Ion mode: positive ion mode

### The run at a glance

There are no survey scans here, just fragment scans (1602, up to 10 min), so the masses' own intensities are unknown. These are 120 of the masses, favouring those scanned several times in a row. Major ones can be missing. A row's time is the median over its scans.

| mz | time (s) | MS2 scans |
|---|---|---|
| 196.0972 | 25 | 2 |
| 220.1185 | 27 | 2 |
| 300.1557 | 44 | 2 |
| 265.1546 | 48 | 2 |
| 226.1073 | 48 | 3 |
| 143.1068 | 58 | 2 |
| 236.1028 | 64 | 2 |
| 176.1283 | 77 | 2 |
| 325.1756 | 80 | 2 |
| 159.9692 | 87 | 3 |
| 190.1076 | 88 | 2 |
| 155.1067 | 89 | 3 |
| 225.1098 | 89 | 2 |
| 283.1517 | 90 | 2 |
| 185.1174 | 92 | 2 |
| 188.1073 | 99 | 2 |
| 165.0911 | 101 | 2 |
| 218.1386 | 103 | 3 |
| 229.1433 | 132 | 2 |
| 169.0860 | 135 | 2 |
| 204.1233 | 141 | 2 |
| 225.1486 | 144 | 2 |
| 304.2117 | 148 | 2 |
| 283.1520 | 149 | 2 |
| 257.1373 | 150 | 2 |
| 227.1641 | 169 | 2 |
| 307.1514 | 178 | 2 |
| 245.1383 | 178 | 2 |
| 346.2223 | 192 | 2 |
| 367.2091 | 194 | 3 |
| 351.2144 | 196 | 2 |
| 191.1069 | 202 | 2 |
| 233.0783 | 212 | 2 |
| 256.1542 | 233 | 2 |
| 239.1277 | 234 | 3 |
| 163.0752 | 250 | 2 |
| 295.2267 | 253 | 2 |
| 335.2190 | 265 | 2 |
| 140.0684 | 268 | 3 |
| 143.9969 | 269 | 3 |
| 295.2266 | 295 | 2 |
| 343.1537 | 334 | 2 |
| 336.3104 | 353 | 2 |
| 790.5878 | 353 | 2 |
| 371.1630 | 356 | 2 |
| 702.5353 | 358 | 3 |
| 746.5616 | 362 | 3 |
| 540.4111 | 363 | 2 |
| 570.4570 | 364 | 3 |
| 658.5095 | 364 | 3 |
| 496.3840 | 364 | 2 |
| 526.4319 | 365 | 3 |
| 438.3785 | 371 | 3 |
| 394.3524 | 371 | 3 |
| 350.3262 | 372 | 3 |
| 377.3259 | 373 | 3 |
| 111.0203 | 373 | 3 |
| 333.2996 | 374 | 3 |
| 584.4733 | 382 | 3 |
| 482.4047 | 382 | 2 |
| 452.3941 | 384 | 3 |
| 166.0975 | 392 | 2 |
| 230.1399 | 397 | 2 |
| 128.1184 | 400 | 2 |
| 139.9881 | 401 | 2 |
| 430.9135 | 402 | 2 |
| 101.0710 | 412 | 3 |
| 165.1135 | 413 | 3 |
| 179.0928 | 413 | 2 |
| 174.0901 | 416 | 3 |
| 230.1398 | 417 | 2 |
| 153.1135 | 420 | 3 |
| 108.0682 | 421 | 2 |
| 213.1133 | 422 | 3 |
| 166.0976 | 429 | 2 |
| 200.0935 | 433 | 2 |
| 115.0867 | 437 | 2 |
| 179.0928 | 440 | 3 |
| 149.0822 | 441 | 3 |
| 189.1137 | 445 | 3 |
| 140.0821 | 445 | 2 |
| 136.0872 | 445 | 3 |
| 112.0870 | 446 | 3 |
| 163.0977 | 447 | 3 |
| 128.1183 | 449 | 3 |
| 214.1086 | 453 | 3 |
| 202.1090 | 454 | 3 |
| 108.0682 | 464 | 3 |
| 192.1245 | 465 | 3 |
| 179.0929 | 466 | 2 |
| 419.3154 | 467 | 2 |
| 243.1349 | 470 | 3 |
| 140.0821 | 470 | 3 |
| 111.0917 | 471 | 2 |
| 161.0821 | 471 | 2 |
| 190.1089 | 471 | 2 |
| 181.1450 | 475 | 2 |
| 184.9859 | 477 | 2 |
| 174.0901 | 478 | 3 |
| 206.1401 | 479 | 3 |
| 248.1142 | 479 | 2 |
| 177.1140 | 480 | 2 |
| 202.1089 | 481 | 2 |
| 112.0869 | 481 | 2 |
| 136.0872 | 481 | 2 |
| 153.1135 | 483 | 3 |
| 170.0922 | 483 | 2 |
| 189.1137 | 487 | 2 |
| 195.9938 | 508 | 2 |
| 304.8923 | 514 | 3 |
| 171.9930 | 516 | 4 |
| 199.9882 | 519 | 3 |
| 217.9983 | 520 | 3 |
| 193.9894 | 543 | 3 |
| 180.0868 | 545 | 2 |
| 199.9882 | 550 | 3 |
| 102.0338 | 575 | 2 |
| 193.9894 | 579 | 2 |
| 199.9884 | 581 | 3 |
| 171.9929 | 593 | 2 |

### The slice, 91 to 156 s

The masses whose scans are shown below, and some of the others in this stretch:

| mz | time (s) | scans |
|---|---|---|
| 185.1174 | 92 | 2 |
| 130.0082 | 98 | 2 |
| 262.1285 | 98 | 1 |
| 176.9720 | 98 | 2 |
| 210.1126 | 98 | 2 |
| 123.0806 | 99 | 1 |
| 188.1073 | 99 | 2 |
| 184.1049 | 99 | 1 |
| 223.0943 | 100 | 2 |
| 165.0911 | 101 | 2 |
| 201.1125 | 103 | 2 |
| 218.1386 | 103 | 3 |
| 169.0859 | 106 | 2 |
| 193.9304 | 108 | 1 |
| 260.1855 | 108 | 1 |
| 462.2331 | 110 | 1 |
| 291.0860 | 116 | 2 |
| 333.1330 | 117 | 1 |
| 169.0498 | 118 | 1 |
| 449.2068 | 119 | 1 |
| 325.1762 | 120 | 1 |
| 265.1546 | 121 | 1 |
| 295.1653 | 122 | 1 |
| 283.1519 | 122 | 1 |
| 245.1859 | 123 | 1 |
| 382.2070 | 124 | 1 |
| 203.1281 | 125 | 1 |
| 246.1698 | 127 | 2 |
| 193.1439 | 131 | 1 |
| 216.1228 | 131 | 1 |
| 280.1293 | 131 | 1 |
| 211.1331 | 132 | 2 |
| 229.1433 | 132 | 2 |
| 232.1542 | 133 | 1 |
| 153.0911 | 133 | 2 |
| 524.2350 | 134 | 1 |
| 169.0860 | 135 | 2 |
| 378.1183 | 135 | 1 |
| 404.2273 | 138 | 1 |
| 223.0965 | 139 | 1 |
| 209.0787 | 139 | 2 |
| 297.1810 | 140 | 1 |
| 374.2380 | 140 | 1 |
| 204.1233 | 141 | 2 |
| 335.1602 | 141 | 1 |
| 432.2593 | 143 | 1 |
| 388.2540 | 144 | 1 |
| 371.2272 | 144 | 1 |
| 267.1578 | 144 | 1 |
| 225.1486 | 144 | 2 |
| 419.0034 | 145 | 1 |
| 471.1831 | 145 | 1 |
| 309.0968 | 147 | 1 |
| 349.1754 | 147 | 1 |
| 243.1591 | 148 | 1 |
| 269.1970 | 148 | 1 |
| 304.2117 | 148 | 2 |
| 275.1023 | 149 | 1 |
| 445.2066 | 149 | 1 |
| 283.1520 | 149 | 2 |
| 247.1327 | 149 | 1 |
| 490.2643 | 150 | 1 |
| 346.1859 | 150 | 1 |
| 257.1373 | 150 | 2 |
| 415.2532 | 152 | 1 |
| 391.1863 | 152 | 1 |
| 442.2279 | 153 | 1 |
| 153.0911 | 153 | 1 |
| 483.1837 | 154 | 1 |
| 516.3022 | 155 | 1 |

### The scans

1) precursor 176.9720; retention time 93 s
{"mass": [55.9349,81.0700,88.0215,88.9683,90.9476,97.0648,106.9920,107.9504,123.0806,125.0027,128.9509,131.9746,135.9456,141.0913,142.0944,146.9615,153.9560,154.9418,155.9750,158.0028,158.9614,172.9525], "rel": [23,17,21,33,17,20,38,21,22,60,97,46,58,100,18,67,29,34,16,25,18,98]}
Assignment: Likely inorganic or metal-containing ion.

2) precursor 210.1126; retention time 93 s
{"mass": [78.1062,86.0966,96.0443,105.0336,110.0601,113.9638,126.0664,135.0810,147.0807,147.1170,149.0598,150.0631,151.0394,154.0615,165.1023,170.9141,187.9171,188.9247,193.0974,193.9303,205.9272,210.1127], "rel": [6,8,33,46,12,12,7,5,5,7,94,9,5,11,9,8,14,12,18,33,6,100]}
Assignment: Ion formula C11H16NO3+; adduct and structure open. This scan alone may not settle the call.
Peaks:
86.0966 C5H12N+
96.0443 C5H6NO+
105.0336 C7H5O+
110.0601 C6H8NO+
135.0810 C9H11O+ (loss of C2H5NO2)
147.0807 C10H11O+ (loss of CH5NO2)
149.0598 C9H9O2+ (loss of C2H7NO)
151.0394 C8H7O3+ (loss of C3H9N)
154.0615 C8H10O3+•
210.1127 C11H16NO3+ precursor

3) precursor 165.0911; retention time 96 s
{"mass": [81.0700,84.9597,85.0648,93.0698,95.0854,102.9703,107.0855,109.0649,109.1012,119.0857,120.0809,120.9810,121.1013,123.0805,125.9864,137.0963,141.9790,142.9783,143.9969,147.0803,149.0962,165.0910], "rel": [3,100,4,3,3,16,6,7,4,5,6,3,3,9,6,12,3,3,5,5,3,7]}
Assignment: Ion formula C10H13O2+; adduct and structure open. May be an in-source fragment. Some main peaks are unassigned, so the spectrum may be mixed.

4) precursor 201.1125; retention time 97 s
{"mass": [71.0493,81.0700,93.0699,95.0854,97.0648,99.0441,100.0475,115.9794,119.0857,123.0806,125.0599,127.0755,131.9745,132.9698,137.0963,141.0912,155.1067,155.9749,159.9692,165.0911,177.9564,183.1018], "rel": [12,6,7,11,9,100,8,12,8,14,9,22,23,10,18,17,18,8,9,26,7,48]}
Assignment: Likely formula C10H16O4 ([M+H]+, ion C10H17O4+).
Chance of each structure for C10H16O4 [M+H]+:
6,9-dioxo-decanoic acid, CC(=O)CCC(=O)CCCCC(=O)O, p=0.31
other, p=0.69
Peaks:
71.0493 C4H7O+
81.0700 C6H9+
93.0699 C7H9+
95.0854 C7H11+
97.0648 C6H9O+
99.0441 C5H7O2+
119.0857 C9H11+
123.0806 C8H11O+ (loss of C2H6O3)
125.0599 C7H9O2+ (loss of C3H8O2)
127.0755 C7H11O2+ (loss of C3H6O2)
137.0963 C9H13O+ (loss of CH2O2 + H2O)
141.0912 C8H13O2+ (loss of C2H4O2)
155.1067 C9H15O2+ (loss of CH2O2)
165.0911 C10H13O2+ (loss of 2 H2O)
183.1018 C10H15O3+ (loss of H2O)

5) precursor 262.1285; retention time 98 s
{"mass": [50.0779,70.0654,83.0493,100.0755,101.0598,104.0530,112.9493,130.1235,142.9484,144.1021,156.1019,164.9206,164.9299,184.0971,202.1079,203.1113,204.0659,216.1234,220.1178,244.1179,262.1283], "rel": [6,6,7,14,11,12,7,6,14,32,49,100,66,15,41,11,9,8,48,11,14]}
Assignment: Ion formula C11H20NO6+; adduct and structure open. This scan alone may not settle the call.
Peaks:
70.0654 C4H8N+
83.0493 C5H7O+
100.0755 C5H10NO+
101.0598 C5H9O2+
130.1235 C7H16NO+
144.1021 C7H14NO2+
156.1019 C8H14NO2+
184.0971 C9H14NO3+ (loss of C2H6O3)
202.1079 C9H16NO4+ (loss of C2H4O2)
216.1234 C10H18NO4+ (loss of CH2O2)
220.1178 C9H18NO5+ (loss of C2H2O)
244.1179 C11H18NO5+ (loss of H2O)
262.1283 C11H20NO6+ precursor

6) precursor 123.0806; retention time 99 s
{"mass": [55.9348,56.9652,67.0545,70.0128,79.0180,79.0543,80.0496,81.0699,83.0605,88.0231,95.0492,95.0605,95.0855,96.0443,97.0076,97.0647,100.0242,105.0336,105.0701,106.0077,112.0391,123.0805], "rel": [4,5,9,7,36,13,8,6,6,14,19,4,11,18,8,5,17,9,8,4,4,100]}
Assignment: Likely formula C8H10O ([M+H]+, ion C8H11O+).

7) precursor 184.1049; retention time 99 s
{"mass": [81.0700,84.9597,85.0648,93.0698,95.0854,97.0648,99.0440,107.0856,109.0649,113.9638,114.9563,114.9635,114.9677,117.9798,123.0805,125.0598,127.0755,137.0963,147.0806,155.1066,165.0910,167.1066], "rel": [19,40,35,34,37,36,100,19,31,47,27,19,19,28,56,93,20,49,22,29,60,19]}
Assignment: Likely formula C10H14O3 ([M+H]+, ion C10H15O3+). The selected precursor is its M+1 isotope peak.

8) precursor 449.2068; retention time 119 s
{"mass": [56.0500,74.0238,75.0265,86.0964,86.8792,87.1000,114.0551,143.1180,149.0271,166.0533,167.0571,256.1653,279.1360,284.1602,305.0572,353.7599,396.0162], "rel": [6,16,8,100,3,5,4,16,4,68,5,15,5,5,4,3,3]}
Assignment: Likely formula C18H32N4O7S ([M+H]+, ion C18H33N4O7S+). Likely class: Polypeptides.
Chance of each structure for C18H32N4O7S [M+H]+:
CC(=O)NC(C)C(=O)NCC(=O)NC(CC(C)C)C(=O)NC(CCS(C)=O)C(=O)O (in silico), p=0.06
CCC(C)C(NC(=O)CNC(=O)C(C)NC(C)=O)C(=O)NC(CCS(C)=O)C(=O)O (in silico), p=0.04
other, p=0.90
Peaks:
56.0500 C3H6N+
74.0238 C2H4NO2+
86.0964 C5H12N+
114.0551 C5H8NO2+
143.1180 C7H15N2O+
166.0533 C5H12NO3S+
256.1653 C12H22N3O3+
284.1602 C13H22N3O4+

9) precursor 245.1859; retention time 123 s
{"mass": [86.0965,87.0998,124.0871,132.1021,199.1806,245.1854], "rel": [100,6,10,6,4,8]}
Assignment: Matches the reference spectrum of Leucylleucine. Formula C12H24N2O3, ion [M+H]+, structure C(N)(CC(C)C)C(=O)NC(CC(C)C)C(=O)O. Ambiguous: H-Leu-Ile-OH (CCC(C)C(NC(=O)C(N)CC(C)C)C(=O)O) fits too.
Peaks:
86.0965 C5H12N+
132.1021 C6H14NO2+
199.1806 C11H23N2O+ (loss of CH2O2)
245.1854 C12H25N2O3+ precursor

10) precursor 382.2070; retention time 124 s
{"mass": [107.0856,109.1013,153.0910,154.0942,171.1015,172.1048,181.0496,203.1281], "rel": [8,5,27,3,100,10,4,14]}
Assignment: Likely formula C16H28O9 ([M+NH4]+, ion C16H32NO9+).
Peaks:
107.0856 C8H11+
109.1013 C8H13+
153.0910 C9H13O2+
171.1015 C9H15O3+
203.1281 C10H19O4+

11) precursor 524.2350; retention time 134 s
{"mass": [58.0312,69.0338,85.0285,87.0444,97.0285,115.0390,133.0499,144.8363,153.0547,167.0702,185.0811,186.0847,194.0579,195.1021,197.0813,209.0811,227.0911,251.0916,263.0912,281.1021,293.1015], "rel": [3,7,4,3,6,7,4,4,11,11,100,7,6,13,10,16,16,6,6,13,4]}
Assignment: Level 3: related to the [M+NH4]+ ion of 2-[(3,4,5-trihydroxyoxan-2-yl)oxymethyl]-6-(3,4,5-trimethoxyphenoxy)oxane-3,4,5-triol, COc1cc(OC2OC(COC3OCC(O)C(O)C3O)C(O)C(O)C2O)cc(OC)c1OC, with +C2H4 (+28.0313 Da). Ion C22H38NO13+, neutral C22H34O13. The scaffold is a hypothesis.
Peaks:
69.0338 C4H5O+
85.0285 C4H5O2+
87.0444 C4H7O2+
97.0285 C5H5O2+
115.0390 C5H7O3+
133.0499 C5H9O4+
153.0547 C8H9O3+
167.0702 C9H11O3+
185.0811 C9H13O4+
195.1021 C11H15O3+
197.0813 C10H13O4+
209.0811 C11H13O4+
227.0911 C11H15O5+
251.0916 C13H15O5+
263.0912 C14H15O5+
281.1021 C14H17O6+

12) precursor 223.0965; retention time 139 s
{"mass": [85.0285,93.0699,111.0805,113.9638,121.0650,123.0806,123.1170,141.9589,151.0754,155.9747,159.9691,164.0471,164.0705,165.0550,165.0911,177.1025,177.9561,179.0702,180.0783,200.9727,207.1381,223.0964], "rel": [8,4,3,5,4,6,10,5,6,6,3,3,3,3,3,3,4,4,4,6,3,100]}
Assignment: Ion formula C12H15O4+; adduct and structure open.
Peaks:
85.0285 C4H5O2+
93.0699 C7H9+
111.0805 C7H11O+
121.0650 C8H9O+
123.0806 C8H11O+
123.1170 C9H15+ (loss of C3O4)
151.0754 C9H11O2+ (loss of C3H4O2)
164.0471 C9H8O3+•
165.0550 C9H9O3+ (loss of C3H6O)
165.0911 C10H13O2+ (loss of C2H2O2)
179.0702 C10H11O3+ (loss of C2H4O)
180.0783 C10H12O3+•
223.0964 C12H15O4+ precursor

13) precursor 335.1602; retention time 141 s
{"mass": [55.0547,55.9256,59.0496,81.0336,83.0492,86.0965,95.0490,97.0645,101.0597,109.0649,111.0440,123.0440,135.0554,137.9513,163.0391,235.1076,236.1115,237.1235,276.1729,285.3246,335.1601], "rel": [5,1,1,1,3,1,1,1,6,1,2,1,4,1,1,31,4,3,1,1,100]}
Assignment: Likely formula C17H22N2O5 ([M+H]+, ion C17H23N2O5+). This scan alone may not settle the call.
Peaks:
55.0547 C4H7+
83.0492 C5H7O+
86.0965 C5H12N+
95.0490 C6H7O+
101.0597 C5H9O2+
111.0440 C6H7O2+
123.0440 C7H7O2+
135.0554 C7H7N2O+
235.1076 C12H15N2O3+
237.1235 C12H17N2O3+ (loss of C5H6O2)
335.1601 C17H23N2O5+ precursor

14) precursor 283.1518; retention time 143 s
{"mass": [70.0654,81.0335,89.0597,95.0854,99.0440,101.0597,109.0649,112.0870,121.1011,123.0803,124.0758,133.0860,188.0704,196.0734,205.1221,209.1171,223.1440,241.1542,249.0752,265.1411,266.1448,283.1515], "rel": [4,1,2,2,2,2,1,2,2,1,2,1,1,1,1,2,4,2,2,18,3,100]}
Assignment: Precursor loses H2O to 265.1411. Low-mass fragments fit 133.0860 C6H13O3+, 124.0758 C7H10NO+, 121.1011 C9H13+, 112.0870 C5H10N3+, 101.0597 C5H9O2+, 99.0440 C5H7O2+, 95.0854 C7H11+, 89.0597 C4H9O2+, 81.0335 C5H5O+, 70.0654 C4H8N+. No confident formula. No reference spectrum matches.

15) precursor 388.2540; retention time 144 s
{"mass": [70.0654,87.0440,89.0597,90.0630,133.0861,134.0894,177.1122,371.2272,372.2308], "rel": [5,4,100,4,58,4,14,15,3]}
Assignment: Likely Octaethylene glycol, OCCOCCOCCOCCOCCOCCOCCOCCO (C16H34O9, [M+NH4]+). Likely class: Organooxygen compounds.
Chance of each structure for C16H34O9 [M+NH4]+:
Octaethylene glycol, OCCOCCOCCOCCOCCOCCOCCOCCO, p=0.89
other, p=0.11
Peaks:
89.0597 C4H9O2+ from *CCOCCO
133.0861 C6H13O3+ from *CCOCCOCCO
177.1122 C8H17O4+ from *CCOCCOCCOCCO
371.2272 C16H35O9+ (loss of NH3)

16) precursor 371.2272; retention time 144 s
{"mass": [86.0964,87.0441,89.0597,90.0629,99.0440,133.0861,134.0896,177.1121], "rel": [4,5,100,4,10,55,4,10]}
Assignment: Appears at about the same time as scan 15, and the two masses fit one molecule, C16H34O9, as [M+NH4]+ there and [M+H]+ here. C16H34O9, seen as [M+H]+; assigned to Octaethylene glycol, OCCOCCOCCOCCOCCOCCOCCOCCO.
Chance of each structure for C16H34O9 [M+H]+:
Octaethylene glycol, OCCOCCOCCOCCOCCOCCOCCOCCO, p=0.90
other, p=0.10
Peaks:
87.0441 C4H7O2+
89.0597 C4H9O2+ from *CCOCCO
99.0440 C5H7O2+
133.0861 C6H13O3+ from *CCOCCOCCO
177.1121 C8H17O4+ from *CCOCCOCCOCCO

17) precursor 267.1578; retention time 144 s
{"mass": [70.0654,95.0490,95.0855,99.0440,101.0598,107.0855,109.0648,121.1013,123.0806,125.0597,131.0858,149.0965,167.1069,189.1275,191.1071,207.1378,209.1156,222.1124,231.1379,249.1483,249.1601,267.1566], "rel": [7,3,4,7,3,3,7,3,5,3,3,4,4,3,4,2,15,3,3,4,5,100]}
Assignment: Precursor loses H2O to 249.1483, 2 H2O to 231.1379, C2H4O2 to 207.1378. Low-mass fragments fit 167.1069 C10H15O2+, 149.0965 C10H13O+, 131.0858 C10H11+, 125.0597 C7H9O2+, 123.0806 C8H11O+, 121.1013 C9H13+, 109.0648 C7H9O+, 107.0855 C8H11+, 101.0598 C5H9O2+, 99.0440 C5H7O2+, 95.0855 C7H11+, 95.0490 C6H7O+, 70.0654 C4H8N+. No confident formula. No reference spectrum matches.

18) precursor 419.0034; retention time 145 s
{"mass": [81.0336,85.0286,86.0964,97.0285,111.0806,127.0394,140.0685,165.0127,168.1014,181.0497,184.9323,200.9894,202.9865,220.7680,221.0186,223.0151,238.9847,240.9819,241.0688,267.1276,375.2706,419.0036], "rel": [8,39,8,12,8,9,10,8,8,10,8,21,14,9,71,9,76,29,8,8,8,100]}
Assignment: Tentatively Sucralose, OCC1OC(OC2(CCl)OC(CCl)C(O)C2O)C(O)C(O)C1Cl or a related isomer (C12H19Cl3O8, [M+Na]+). Likely class: Organooxygen compounds.
Chance of each structure for C12H19Cl3O8 [M+Na]+:
OC1C(CCl)OC(OC2(CCl)OC(CCl)C(O)C2O)C(O)C1O, p=0.18
Sucralose, OCC1OC(OC2(CCl)OC(CCl)C(O)C2O)C(O)C(O)C1Cl, p=0.18
OCC1(OC2OC(CCl)C(Cl)C(O)C2O)OC(CCl)C(O)C1O, p=0.12
OCC1OC(CCl)(OC2OC(CCl)C(Cl)C(O)C2O)C(O)C1O, p=0.10
OCC1OC(OC2(CCl)OC(CO)C(Cl)C2O)C(O)C(O)C1Cl, p=0.07
other, p=0.35
Peaks:
81.0336 C5H5O+
85.0286 C4H5O2+
97.0285 C5H5O2+
111.0806 C7H11O+
127.0394 C6H7O3+
181.0497 C9H9O4+
221.0186 C6H11ClNaO5+
223.0151 C11H8ClO3+
238.9847 C6H10Cl2NaO4+
240.9819 C11H7Cl2O2+
419.0036 C12H19Cl3NaO8+ precursor

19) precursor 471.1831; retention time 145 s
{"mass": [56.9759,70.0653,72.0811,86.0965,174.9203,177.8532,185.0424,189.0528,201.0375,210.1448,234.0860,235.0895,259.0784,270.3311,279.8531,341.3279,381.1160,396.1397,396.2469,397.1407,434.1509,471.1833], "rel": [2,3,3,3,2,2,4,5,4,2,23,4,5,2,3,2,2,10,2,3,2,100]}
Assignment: Low-mass fragments fit 86.0965 C5H12N+, 72.0811 C4H10N+, 70.0653 C4H8N+. No confident formula. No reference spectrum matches.

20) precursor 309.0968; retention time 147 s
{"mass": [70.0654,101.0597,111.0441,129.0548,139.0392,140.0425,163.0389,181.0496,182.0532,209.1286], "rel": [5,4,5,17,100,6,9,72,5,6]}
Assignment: Ion formula probably C15H17O7+.
Peaks:
111.0441 C6H7O2+
129.0548 C6H9O3+
139.0392 C7H7O3+
163.0389 C9H7O3+
181.0496 C9H9O4+

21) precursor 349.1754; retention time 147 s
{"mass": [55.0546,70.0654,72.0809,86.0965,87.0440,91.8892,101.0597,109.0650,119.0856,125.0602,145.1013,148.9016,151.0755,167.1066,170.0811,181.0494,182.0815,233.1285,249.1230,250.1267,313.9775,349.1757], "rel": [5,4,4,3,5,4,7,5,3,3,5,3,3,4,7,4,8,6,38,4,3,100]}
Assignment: Likely formula C18H24N2O5 ([M+H]+, ion C18H25N2O5+).
Peaks:
55.0546 C4H7+
70.0654 C4H8N+
72.0809 C4H10N+
86.0965 C5H12N+
87.0440 C4H7O2+
101.0597 C5H9O2+
109.0650 C7H9O+
119.0856 C9H11+
125.0602 C7H9O2+
145.1013 C11H13+
151.0755 C9H11O2+
167.1066 C10H15O2+
170.0811 C8H12NO3+
181.0494 C9H9O4+
182.0815 C9H12NO3+
233.1285 C13H17N2O2+
249.1230 C13H17N2O3+
349.1757 C18H25N2O5+ precursor

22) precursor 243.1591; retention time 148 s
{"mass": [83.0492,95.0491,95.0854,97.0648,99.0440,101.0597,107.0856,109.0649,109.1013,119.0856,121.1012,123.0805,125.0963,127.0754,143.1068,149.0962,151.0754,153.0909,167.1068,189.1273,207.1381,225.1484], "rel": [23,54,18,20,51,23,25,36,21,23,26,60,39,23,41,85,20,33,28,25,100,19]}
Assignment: Precursor loses H2O to 225.1484, 2 H2O to 207.1381, 3 H2O to 189.1273. Low-mass fragments fit 167.1068 C10H15O2+, 143.1068 C8H15O2+, 127.0754 C7H11O2+, 125.0963 C8H13O+, 123.0805 C8H11O+, 121.1012 C9H13+, 109.1013 C8H13+, 109.0649 C7H9O+, 107.0856 C8H11+, 101.0597 C5H9O2+, 99.0440 C5H7O2+, 97.0648 C6H9O+, 95.0854 C7H11+, 95.0491 C6H7O+, 83.0492 C5H7O+. No confident formula. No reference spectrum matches.

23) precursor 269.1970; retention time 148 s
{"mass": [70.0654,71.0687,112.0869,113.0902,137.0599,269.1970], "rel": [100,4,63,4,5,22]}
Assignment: Ion formula probably C13H25N4O2+.
Peaks:
70.0654 C4H8N+
112.0869 C5H10N3+
137.0599 C8H9O2+
269.1970 C13H25N4O2+ precursor

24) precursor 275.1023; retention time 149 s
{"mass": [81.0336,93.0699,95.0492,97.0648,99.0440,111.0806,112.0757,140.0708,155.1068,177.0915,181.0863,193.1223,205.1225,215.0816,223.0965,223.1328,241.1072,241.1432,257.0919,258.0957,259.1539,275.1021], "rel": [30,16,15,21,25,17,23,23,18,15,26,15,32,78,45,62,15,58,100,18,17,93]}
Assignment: Likely formula C14H14N2O4 ([M+H]+, ion C14H15N2O4+).
Peaks:
81.0336 C5H5O+
93.0699 C7H9+
95.0492 C6H7O+
97.0648 C6H9O+
99.0440 C5H7O2+
111.0806 C7H11O+
112.0757 C6H10NO+
140.0708 C7H10NO2+
177.0915 C11H13O2+ (loss of C3H2N2O2)
181.0863 C10H13O3+ (loss of C4H2N2O)
215.0816 C12H11N2O2+ (loss of C2H4O2)
257.0919 C14H13N2O3+ (loss of H2O)
275.1021 C14H15N2O4+ precursor

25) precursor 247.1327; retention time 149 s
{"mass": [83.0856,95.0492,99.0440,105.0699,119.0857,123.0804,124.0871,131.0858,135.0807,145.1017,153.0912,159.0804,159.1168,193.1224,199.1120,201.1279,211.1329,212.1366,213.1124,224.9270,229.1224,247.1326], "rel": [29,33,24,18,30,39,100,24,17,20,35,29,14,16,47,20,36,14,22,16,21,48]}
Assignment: Ion formula C15H19O3+; adduct and structure open.
Peaks:
83.0856 C6H11+
95.0492 C6H7O+
99.0440 C5H7O2+
105.0699 C8H9+
119.0857 C9H11+
123.0804 C8H11O+
131.0858 C10H11+
135.0807 C9H11O+
145.1017 C11H13+
153.0912 C9H13O2+ (loss of C6H6O)
159.0804 C11H11O+ (loss of C4H8O2)
159.1168 C12H15+ (loss of C3H4O3)
193.1224 C12H17O2+ (loss of C3H2O)
199.1120 C14H15O+ (loss of CH4O2)
201.1279 C14H17O+ (loss of CH2O2)
229.1224 C15H17O2+ (loss of H2O)
247.1326 C15H19O3+ precursor

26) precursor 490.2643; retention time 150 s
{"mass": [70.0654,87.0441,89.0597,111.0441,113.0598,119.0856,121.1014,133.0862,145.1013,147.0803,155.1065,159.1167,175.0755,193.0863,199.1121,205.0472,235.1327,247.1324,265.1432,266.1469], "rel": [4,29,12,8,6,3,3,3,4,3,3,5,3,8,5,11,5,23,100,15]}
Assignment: Likely formula C23H36O10 ([M+NH4]+, ion C23H40NO10+).
Peaks:
87.0441 C4H7O2+
89.0597 C4H9O2+
111.0441 C6H7O2+
113.0598 C6H9O2+
159.1167 C12H15+
193.0863 C11H13O3+
199.1121 C14H15O+
235.1327 C14H19O3+
247.1324 C15H19O3+
265.1432 C15H21O4+

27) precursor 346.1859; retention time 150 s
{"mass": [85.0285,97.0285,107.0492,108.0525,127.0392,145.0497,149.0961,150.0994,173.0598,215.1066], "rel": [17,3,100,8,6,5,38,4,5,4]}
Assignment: Tentatively Rhododendrin, CC(CCc1ccc(O)cc1)OC1OC(CO)C(O)C(O)C1O or a related isomer (C16H24O7, [M+NH4]+). Likely class: Fatty Acyls.
Peaks:
85.0285 C4H5O2+
107.0492 C7H7O+
127.0392 C6H7O3+
145.0497 C6H9O4+
149.0961 C10H13O+
173.0598 C11H9O2+

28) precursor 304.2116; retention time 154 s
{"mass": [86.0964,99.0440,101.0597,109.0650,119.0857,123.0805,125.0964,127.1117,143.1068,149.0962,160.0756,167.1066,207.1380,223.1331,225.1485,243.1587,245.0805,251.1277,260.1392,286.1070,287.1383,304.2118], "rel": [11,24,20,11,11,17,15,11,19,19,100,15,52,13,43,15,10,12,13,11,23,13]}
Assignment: Ion formula probably C15H30NO5+. This scan alone may not settle the call.
Peaks:
99.0440 C5H7O2+
101.0597 C5H9O2+
109.0650 C7H9O+
119.0857 C9H11+
123.0805 C8H11O+
125.0964 C8H13O+
127.1117 C8H15O+
143.1068 C8H15O2+
149.0962 C10H13O+
160.0756 C10H10NO+
167.1066 C10H15O2+
207.1380 C13H19O2+
223.1331 C13H19O3+
225.1485 C13H21O3+
243.1587 C13H23O4+ (loss of C2H7NO)
304.2118 C15H30NO5+ precursor

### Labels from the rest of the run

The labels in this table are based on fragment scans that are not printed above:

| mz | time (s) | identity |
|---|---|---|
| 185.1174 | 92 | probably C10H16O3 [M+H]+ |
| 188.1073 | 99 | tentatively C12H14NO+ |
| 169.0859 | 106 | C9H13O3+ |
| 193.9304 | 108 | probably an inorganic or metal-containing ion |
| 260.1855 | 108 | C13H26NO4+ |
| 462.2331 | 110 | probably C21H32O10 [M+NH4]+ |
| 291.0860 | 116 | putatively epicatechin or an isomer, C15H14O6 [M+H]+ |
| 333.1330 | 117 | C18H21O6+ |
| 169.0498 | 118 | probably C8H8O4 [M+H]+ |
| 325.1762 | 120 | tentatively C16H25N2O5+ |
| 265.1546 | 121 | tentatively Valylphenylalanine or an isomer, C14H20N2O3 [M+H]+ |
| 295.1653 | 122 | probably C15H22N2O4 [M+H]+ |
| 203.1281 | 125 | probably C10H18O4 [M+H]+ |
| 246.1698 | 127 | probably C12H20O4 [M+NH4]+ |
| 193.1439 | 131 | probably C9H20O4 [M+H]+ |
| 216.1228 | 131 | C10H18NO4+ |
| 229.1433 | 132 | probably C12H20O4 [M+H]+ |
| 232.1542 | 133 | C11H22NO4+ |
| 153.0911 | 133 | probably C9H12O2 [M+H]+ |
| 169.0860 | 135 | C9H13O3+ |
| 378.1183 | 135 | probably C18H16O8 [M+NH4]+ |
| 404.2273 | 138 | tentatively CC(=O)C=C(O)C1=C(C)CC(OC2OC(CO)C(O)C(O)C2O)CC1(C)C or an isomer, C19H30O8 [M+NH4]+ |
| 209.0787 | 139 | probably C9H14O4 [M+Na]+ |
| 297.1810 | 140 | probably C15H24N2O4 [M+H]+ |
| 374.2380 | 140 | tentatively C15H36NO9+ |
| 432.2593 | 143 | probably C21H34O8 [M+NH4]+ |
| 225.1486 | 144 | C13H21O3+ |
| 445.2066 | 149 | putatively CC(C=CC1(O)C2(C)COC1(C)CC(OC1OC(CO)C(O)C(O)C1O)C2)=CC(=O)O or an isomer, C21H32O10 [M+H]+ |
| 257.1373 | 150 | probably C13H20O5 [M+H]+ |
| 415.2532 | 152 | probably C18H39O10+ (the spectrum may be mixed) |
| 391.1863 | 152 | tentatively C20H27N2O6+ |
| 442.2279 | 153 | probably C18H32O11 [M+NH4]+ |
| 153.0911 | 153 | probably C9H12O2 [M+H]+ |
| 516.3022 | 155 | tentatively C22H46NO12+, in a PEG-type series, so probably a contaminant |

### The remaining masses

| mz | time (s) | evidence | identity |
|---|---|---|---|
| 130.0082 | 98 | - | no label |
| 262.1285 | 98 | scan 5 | probably C11H20NO6+ |
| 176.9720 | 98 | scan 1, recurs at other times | probably an inorganic or metal-containing ion (perhaps background, or a peak's tail) |
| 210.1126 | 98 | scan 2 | probably C11H16NO3+ |
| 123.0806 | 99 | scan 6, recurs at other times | probably C8H10O [M+H]+ (perhaps background, or a peak's tail) |
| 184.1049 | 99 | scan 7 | perhaps an isotope peak of C10H15O3+ |
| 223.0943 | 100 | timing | probably [M+Na]+ of the molecule that gives 201.1125 (C10H16O4) |
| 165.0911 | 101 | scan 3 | probably C10H13O2+ (the spectrum may be mixed) |
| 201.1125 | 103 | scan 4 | probably C10H16O4 [M+H]+ |
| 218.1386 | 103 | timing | probably [M+NH4]+ of the molecule that gives 201.1125 (C10H16O4) |
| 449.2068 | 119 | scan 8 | probably C18H32N4O7S [M+H]+ |
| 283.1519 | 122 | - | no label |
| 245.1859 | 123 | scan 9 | putatively Leucylleucine or an isomer, C12H24N2O3 [M+H]+ |
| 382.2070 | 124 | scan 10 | probably C16H28O9 [M+NH4]+ |
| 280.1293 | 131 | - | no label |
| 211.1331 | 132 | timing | probably [M+H-H2O]+ of the molecule that gives 229.1433 (C12H20O4) |
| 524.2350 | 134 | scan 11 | probably C22H34O13 [M+NH4]+ |
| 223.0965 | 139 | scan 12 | C12H15O4+ |
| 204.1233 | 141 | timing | probably [M+NH4]+ of the molecule that gives 209.0787 (C9H14O4) |
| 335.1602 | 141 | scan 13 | probably C17H22N2O5 [M+H]+ |
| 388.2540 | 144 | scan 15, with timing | probably [M+NH4]+ of the molecule that gives 371.2272 (Octaethylene glycol), usually a lab contaminant |
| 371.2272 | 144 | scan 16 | Octaethylene glycol, C16H34O9 [M+H]+, usually a lab contaminant |
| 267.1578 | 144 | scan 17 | no label |
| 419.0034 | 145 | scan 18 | tentatively Sucralose or an isomer, C12H19Cl3O8 [M+Na]+ |
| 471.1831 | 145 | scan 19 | no label |
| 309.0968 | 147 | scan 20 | tentatively C15H17O7+ |
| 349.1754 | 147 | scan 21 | probably C18H24N2O5 [M+H]+ |
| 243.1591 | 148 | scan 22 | no label |
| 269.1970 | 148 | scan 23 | tentatively C13H25N4O2+ |
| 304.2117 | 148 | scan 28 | tentatively C15H30NO5+ |
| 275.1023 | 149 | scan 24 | probably C14H14N2O4 [M+H]+ |
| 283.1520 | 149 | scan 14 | no label |
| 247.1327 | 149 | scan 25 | C15H19O3+ |
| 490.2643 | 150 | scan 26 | probably C23H36O10 [M+NH4]+ |
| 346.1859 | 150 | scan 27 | tentatively Rhododendrin or an isomer, C16H24O7 [M+NH4]+ |
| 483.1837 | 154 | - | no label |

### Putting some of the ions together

- At 103 s, 3 masses probably come from one molecule, C10H16O4: 201.1125 [M+H]+, 223.0943 [M+Na]+ and 218.1386 [M+NH4]+.
- At 132 s, 2 masses probably come from one molecule, C12H20O4: 229.1433 [M+H]+ and 211.1331 [M+H-H2O]+.
- At 139 s, 2 masses probably come from one molecule, C9H14O4: 209.0787 [M+Na]+ and 204.1233 [M+NH4]+.
- At 144 s, 2 masses probably come from one molecule, Octaethylene glycol (C16H34O9), usually a lab contaminant: 371.2272 [M+H]+ and 388.2540 [M+NH4]+.